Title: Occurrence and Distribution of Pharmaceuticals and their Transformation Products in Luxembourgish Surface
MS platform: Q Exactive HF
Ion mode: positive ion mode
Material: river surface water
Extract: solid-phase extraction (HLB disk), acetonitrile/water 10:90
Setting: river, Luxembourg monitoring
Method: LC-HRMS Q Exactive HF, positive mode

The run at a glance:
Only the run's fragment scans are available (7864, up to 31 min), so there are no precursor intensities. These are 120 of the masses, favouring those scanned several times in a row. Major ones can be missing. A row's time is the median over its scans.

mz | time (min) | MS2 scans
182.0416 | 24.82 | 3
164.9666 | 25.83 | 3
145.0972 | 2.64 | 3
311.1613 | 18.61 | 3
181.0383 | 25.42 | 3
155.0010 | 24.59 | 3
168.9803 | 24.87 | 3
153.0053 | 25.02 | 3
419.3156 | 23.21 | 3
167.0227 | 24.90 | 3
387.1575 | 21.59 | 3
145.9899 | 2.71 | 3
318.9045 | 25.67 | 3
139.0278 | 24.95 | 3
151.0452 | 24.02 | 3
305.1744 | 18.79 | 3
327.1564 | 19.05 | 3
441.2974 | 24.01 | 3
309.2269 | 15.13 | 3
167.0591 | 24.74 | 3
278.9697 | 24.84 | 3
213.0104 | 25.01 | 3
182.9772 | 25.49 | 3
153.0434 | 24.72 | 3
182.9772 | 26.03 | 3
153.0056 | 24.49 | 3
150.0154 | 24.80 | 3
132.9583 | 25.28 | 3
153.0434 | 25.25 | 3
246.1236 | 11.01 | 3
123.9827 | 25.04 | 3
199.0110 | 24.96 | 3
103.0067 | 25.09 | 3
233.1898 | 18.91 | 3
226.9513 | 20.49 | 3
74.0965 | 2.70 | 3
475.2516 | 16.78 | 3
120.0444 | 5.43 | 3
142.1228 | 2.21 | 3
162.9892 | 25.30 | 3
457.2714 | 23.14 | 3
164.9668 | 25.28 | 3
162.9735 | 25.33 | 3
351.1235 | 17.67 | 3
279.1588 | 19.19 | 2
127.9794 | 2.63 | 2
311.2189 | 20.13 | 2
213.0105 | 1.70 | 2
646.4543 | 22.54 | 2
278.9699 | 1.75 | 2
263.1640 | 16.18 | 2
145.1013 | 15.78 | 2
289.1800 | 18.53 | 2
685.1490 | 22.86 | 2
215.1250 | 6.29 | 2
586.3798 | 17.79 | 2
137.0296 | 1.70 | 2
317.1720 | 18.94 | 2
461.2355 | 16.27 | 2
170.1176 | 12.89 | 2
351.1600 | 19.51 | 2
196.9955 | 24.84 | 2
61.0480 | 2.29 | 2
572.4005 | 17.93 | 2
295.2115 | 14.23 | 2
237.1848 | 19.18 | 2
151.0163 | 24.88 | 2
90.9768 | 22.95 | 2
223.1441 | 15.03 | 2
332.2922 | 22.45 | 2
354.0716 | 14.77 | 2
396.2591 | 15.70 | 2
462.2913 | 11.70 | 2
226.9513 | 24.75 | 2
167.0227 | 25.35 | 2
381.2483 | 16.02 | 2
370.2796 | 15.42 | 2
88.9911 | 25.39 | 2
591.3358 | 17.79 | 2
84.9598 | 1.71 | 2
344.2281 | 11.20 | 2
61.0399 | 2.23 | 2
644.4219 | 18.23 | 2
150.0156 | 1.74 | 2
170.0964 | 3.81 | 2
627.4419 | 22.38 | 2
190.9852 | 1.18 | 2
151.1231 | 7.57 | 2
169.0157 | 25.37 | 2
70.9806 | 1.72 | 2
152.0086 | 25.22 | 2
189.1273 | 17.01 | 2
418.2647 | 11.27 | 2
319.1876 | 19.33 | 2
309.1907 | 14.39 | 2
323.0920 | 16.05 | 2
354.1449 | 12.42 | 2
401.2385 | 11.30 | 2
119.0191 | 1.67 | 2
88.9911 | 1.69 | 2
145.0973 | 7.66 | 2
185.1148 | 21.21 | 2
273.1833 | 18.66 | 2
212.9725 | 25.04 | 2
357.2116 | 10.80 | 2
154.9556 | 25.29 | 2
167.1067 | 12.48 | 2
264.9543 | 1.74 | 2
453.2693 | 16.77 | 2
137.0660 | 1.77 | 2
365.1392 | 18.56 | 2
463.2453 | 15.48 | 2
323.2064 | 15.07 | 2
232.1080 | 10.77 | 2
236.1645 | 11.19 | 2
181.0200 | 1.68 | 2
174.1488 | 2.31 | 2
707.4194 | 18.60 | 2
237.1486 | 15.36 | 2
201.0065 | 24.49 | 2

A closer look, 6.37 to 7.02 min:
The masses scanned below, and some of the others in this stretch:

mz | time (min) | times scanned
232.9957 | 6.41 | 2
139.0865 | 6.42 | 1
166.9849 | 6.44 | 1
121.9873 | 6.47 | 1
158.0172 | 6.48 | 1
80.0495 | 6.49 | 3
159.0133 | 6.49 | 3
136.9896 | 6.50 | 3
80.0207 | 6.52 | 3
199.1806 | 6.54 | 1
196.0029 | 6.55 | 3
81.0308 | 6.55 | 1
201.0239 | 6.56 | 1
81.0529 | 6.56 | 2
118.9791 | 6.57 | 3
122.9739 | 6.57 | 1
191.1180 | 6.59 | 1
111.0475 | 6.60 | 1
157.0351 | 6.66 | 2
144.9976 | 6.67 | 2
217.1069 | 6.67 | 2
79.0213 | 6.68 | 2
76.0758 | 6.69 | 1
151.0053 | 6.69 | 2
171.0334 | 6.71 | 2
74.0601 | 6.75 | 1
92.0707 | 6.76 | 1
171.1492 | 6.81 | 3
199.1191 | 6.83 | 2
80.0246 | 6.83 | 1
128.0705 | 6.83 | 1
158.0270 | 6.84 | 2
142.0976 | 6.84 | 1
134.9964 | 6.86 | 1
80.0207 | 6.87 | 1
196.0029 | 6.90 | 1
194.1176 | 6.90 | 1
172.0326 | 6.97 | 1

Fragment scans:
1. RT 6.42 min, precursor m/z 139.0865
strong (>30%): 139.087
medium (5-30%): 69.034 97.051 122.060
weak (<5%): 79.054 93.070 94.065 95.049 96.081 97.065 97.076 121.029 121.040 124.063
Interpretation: C7H11N2O+; most likely C7H10N2O as [M+H]+. No structure assigned.
Peaks: 139.087: precursor; 122.060: C7H8NO+ (NH3 lost); 97.076: C5H9N2+ (C2H2O lost); 97.065: C6H9O+ (CH2N2 lost); 96.081: C6H10N+ (HNCO lost); 95.049: C6H7O+ (CH4N2 lost); 94.065: C6H8N+ (CH3NO lost); 79.054: C6H7+ (CH4N2O lost); 69.034: C4H5O+ (C3H6N2 lost)

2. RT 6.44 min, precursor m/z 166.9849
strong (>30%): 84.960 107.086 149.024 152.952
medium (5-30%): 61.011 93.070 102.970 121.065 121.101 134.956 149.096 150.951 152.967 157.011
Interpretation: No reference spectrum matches. No formula scored well.

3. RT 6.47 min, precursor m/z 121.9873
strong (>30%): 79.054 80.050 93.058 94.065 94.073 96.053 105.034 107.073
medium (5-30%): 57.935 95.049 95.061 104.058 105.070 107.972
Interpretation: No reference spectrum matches. No formula scored well.

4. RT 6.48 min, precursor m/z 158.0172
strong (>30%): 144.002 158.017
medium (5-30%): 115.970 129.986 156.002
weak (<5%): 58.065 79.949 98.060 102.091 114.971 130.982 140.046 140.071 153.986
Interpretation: Likely metal adduct ion.

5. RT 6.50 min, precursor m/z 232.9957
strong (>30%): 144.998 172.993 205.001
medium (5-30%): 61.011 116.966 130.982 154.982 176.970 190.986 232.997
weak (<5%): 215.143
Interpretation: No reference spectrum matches. No formula scored well. Mass differences fit CO to 205.001, C2H2O to 190.986.

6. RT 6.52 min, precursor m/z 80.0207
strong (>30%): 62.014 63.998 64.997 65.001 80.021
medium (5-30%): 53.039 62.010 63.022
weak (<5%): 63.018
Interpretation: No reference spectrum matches. No formula scored well. Mass differences fit H2O to 62.010.

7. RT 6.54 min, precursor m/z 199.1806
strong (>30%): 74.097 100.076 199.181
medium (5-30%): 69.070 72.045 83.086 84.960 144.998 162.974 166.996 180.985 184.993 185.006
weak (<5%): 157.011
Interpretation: C11H23N2O+; most likely C11H22N2O as [M+H]+. No structure assigned. This scan alone may not settle the call.
Peaks: 199.181: precursor; 100.076: C5H10NO+ (C6H13N lost); 83.086: C6H11+ (C5H12N2O lost); 74.097: C4H12N+ (C7H11NO lost); 72.045: C3H6NO+ (C8H17N lost); 69.070: C5H9+ (C6H14N2O lost)

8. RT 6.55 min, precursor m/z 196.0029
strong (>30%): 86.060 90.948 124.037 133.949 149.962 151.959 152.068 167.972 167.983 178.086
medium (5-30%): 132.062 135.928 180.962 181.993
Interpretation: Likely inorganic or metal-containing ion. This scan alone may not settle the call.

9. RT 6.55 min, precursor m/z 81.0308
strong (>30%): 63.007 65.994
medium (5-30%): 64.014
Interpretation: Tentative composition C3H6NaO+. This ion alone may not settle the call.

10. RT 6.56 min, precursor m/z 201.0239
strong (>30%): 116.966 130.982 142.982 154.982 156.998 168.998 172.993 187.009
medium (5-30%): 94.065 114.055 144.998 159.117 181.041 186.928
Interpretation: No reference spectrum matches. No formula scored well. Mass differences fit C2H4 to 172.993, CH4O to 168.998, C2H6O to 154.982.

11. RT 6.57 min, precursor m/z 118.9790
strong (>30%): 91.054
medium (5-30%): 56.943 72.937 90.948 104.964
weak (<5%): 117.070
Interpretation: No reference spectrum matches. No formula scored well. Mass differences fit C2H4 to 90.948.

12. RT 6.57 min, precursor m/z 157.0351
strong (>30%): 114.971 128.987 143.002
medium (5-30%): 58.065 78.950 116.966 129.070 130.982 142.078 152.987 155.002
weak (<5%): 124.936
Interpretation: Tentative composition C4H13O2S2+. This ion alone may not settle the call.

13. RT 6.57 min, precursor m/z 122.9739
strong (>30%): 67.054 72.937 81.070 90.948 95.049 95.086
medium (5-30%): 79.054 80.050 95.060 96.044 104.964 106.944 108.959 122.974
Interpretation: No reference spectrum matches. No formula scored well. Mass differences fit H2O to 104.964, CH4O to 90.948.

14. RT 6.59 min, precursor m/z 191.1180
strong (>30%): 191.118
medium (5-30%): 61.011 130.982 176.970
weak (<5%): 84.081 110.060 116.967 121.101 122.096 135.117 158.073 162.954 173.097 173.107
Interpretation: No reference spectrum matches. No formula scored well. Mass differences fit H2O to 173.107. Small ions: 173.107 C11H13N2+, 135.117 C10H15+, 122.096 C8H12N+, 121.101 C9H13+, 110.060 C6H8NO+, 84.081 C5H10N+. Possible markers: 84.081 (lysine or pipecolate immonium).

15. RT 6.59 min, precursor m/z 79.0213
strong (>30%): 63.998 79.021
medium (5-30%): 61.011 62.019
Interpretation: Dimethyl sulfoxide, C[S+](C)[O-]; C2H6OS, [M+H]+. No standard was run.
Peaks: 79.021: precursor; 61.011: C2H5S+ (H2O lost)
Chance of each structure for C2H6OS [M+H]+: Dimethyl sulfoxide, C[S+](C)[O-] 90%; something else 10%

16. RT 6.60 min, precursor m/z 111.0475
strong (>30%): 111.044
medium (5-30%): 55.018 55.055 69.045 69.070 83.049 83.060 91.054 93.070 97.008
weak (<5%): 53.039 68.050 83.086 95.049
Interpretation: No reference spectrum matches. No formula scored well.

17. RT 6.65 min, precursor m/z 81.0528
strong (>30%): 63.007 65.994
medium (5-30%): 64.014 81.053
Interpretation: Tentative composition C5H6N+. What was isolated is the M+1 isotope of that ion.

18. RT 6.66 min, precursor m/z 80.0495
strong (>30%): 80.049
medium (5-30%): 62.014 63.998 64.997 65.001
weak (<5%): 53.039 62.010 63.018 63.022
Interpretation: Tentative composition C5H6N+.

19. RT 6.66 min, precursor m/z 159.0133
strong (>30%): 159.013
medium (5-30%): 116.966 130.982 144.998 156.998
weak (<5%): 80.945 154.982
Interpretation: Likely inorganic or metal-containing ion. This scan alone may not settle the call.

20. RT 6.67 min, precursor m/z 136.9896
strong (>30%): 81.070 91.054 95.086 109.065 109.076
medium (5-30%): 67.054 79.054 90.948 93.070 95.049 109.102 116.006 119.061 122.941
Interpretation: Probably not a sample metabolite as such: iron adduct ion, FeC2H9O3+. This scan alone may not settle the call.

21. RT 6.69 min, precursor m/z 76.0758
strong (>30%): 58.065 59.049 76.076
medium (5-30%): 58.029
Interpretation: C3H10NO+; most likely C3H9NO as [M+H]+. No structure assigned. Likely class: Organonitrogen compounds.
Peaks: 76.076: precursor; 59.049: C3H7O+ (NH3 lost); 58.065: C3H8N+ (H2O lost)
Chance of each structure for C3H9NO [M+H]+: Alaninol, CC(N)CO 34%; 3-Amino-1-propanol, NCCCO 6%; 1-Amino-2-propanol, CC(O)CN 4%; something else 56%

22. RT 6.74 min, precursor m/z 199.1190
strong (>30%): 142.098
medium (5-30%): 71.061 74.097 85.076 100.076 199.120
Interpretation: Tentatively Mebicar, CN1C(=O)N(C)C2C1N(C)C(=O)N2C (C8H14N4O2, [M+H]+).
Peaks: 199.120: precursor; 142.098: C6H12N3O+ (C2H3NO lost); 100.076: C5H10NO+ (C3H5N3O lost); 85.076: C4H9N2+ (C4H6N2O2 lost); 74.097: C4H12N+ (C4H3N3O2 lost); 71.061: C3H7N2+ (C5H8N2O2 lost)
Chance of each structure for C8H14N4O2 [M+H]+: Mebicar, CN1C(=O)N(C)C2C1N(C)C(=O)N2C 70%; something else 30%

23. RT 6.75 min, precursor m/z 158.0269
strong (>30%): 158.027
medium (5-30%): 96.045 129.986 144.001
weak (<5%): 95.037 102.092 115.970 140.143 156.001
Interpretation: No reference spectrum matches. No formula scored well. Small ions: 96.045 C5H6NO+.

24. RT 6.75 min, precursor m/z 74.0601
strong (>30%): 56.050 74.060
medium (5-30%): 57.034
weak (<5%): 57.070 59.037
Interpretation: C3H8NO+; most likely C3H7NO as [M+H]+. No structure assigned.
Peaks: 74.060: precursor; 57.034: C3H5O+ (NH3 lost); 56.050: C3H6N+ (H2O lost)
Chance of each structure for C3H7NO [M+H]+: Aminoacetone, CC(=O)CN 51%; something else 49%

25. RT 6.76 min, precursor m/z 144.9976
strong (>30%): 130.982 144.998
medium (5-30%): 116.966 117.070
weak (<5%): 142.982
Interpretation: Likely inorganic or metal-containing ion.

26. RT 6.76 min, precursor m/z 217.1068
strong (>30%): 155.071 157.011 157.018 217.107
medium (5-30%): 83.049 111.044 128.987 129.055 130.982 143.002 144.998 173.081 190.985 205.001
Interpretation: Ion formula C10H17O5+; adduct and structure open. This scan alone may not settle the call.

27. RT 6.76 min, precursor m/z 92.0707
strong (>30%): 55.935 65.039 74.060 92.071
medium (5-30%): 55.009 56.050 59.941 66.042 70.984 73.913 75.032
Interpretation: C3H10NO2+; most likely C3H9NO2 as [M+H]+. No structure assigned.

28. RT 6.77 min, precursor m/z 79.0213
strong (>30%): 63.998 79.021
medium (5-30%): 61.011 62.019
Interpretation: Dimethyl sulfoxide, C[S+](C)[O-]; C2H6OS, [M+H]+. No standard was run.
Peaks: 79.021: precursor; 61.011: C2H5S+ (H2O lost)
Chance of each structure for C2H6OS [M+H]+: Dimethyl sulfoxide, C[S+](C)[O-] 90%; something else 10%

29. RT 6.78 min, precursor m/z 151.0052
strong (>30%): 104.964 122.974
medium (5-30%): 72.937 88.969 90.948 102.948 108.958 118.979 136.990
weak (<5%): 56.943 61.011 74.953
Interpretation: Likely inorganic or metal-containing ion.

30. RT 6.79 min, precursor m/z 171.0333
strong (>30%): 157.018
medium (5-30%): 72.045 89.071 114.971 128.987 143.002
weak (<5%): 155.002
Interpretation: Probably not a sample metabolite as such: calcium adduct ion, CaC7H10NNa+.

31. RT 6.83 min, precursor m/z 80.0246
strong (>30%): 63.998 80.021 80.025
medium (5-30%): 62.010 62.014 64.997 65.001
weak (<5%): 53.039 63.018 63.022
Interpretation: Ion formula C2H7OS+; adduct and structure open. What was isolated is the M+1 isotope of that ion.

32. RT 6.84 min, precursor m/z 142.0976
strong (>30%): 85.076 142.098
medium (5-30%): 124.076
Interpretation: Ion formula C6H12N3O+; adduct and structure open.
Peaks: 142.098: precursor; 85.076: C4H9N2+ (C2H3NO lost)

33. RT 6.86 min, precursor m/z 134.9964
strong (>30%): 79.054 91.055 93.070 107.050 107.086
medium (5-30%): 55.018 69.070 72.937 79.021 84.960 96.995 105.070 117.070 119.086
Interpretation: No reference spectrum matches. No formula scored well. Small ions: 55.018 C3H3O+.

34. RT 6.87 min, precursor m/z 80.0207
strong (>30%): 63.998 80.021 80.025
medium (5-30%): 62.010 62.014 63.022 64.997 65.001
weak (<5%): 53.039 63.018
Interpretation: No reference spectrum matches. No formula scored well. Mass differences fit H2O to 62.010.

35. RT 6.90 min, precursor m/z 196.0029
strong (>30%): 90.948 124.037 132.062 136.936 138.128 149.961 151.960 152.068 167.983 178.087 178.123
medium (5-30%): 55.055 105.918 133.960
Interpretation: Likely inorganic or metal-containing ion. This scan alone may not settle the call.

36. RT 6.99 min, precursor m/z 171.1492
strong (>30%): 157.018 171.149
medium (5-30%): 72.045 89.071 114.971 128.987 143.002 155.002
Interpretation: Tentative composition C9H19N2O+. Some main peaks are unassigned, so the spectrum may be mixed.

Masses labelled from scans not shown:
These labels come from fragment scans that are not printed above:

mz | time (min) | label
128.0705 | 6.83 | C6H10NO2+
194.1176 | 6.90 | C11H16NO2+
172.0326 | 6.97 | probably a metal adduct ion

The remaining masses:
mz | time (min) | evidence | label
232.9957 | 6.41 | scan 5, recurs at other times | unassigned (perhaps background, or a peak's tail)
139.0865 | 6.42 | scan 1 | probably C7H10N2O [M+H]+
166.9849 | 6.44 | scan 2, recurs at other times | unassigned (perhaps background, or a peak's tail)
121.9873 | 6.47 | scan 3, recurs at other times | unassigned (perhaps background, or a peak's tail)
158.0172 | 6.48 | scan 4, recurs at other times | probably a metal adduct ion (perhaps background, or a peak's tail)
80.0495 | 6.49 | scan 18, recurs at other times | tentatively C5H6N+ (perhaps background, or a peak's tail)
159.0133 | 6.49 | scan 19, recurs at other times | probably an inorganic or metal-containing ion (perhaps background, or a peak's tail)
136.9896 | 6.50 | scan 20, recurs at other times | probably an iron adduct ion (perhaps background, or a peak's tail)
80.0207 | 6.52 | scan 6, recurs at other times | unassigned (perhaps background, or a peak's tail)
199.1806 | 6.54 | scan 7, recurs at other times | probably C11H22N2O [M+H]+ (perhaps background, or a peak's tail)
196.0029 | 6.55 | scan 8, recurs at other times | probably an inorganic or metal-containing ion (perhaps background, or a peak's tail)
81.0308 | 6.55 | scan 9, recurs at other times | tentatively C3H6NaO+ (perhaps background, or a peak's tail)
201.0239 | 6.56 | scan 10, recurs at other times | unassigned (perhaps background, or a peak's tail)
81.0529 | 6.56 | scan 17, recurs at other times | perhaps an isotope peak of C5H6N+ (perhaps background, or a peak's tail)
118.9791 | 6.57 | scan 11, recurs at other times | unassigned (perhaps background, or a peak's tail)
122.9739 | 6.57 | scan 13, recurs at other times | unassigned (perhaps background, or a peak's tail)
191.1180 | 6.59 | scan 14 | unassigned
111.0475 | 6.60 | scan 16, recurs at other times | unassigned (perhaps background, or a peak's tail)
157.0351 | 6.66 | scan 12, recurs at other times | tentatively C4H13O2S2+ (perhaps background, or a peak's tail)
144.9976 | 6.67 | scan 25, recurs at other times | probably an inorganic or metal-containing ion (perhaps background, or a peak's tail)
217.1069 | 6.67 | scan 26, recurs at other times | probably C10H17O5+ (perhaps background, or a peak's tail)
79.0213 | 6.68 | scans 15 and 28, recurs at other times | Dimethyl sulfoxide, C2H6OS [M+H]+, usually a lab contaminant (perhaps background, or a peak's tail)
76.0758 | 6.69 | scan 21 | probably C3H9NO [M+H]+
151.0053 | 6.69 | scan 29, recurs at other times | probably an inorganic or metal-containing ion (perhaps background, or a peak's tail)
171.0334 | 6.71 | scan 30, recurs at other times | probably a calcium adduct ion (perhaps background, or a peak's tail)
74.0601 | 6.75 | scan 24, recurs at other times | probably C3H7NO [M+H]+ (perhaps background, or a peak's tail)
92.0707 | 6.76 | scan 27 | probably C3H9NO2 [M+H]+
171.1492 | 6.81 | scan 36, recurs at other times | tentatively C9H19N2O+ (the spectrum may be mixed) (perhaps background, or a peak's tail)
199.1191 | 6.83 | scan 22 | tentatively Mebicar, C8H14N4O2 [M+H]+
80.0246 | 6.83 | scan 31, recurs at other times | perhaps an isotope peak of C2H7OS+ (perhaps background, or a peak's tail)
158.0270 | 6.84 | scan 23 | unassigned
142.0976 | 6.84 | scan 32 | C6H12N3O+
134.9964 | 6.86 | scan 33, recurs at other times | unassigned (perhaps background, or a peak's tail)
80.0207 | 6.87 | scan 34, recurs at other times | unassigned (perhaps background, or a peak's tail)
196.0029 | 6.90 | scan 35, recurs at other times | probably an inorganic or metal-containing ion (perhaps background, or a peak's tail)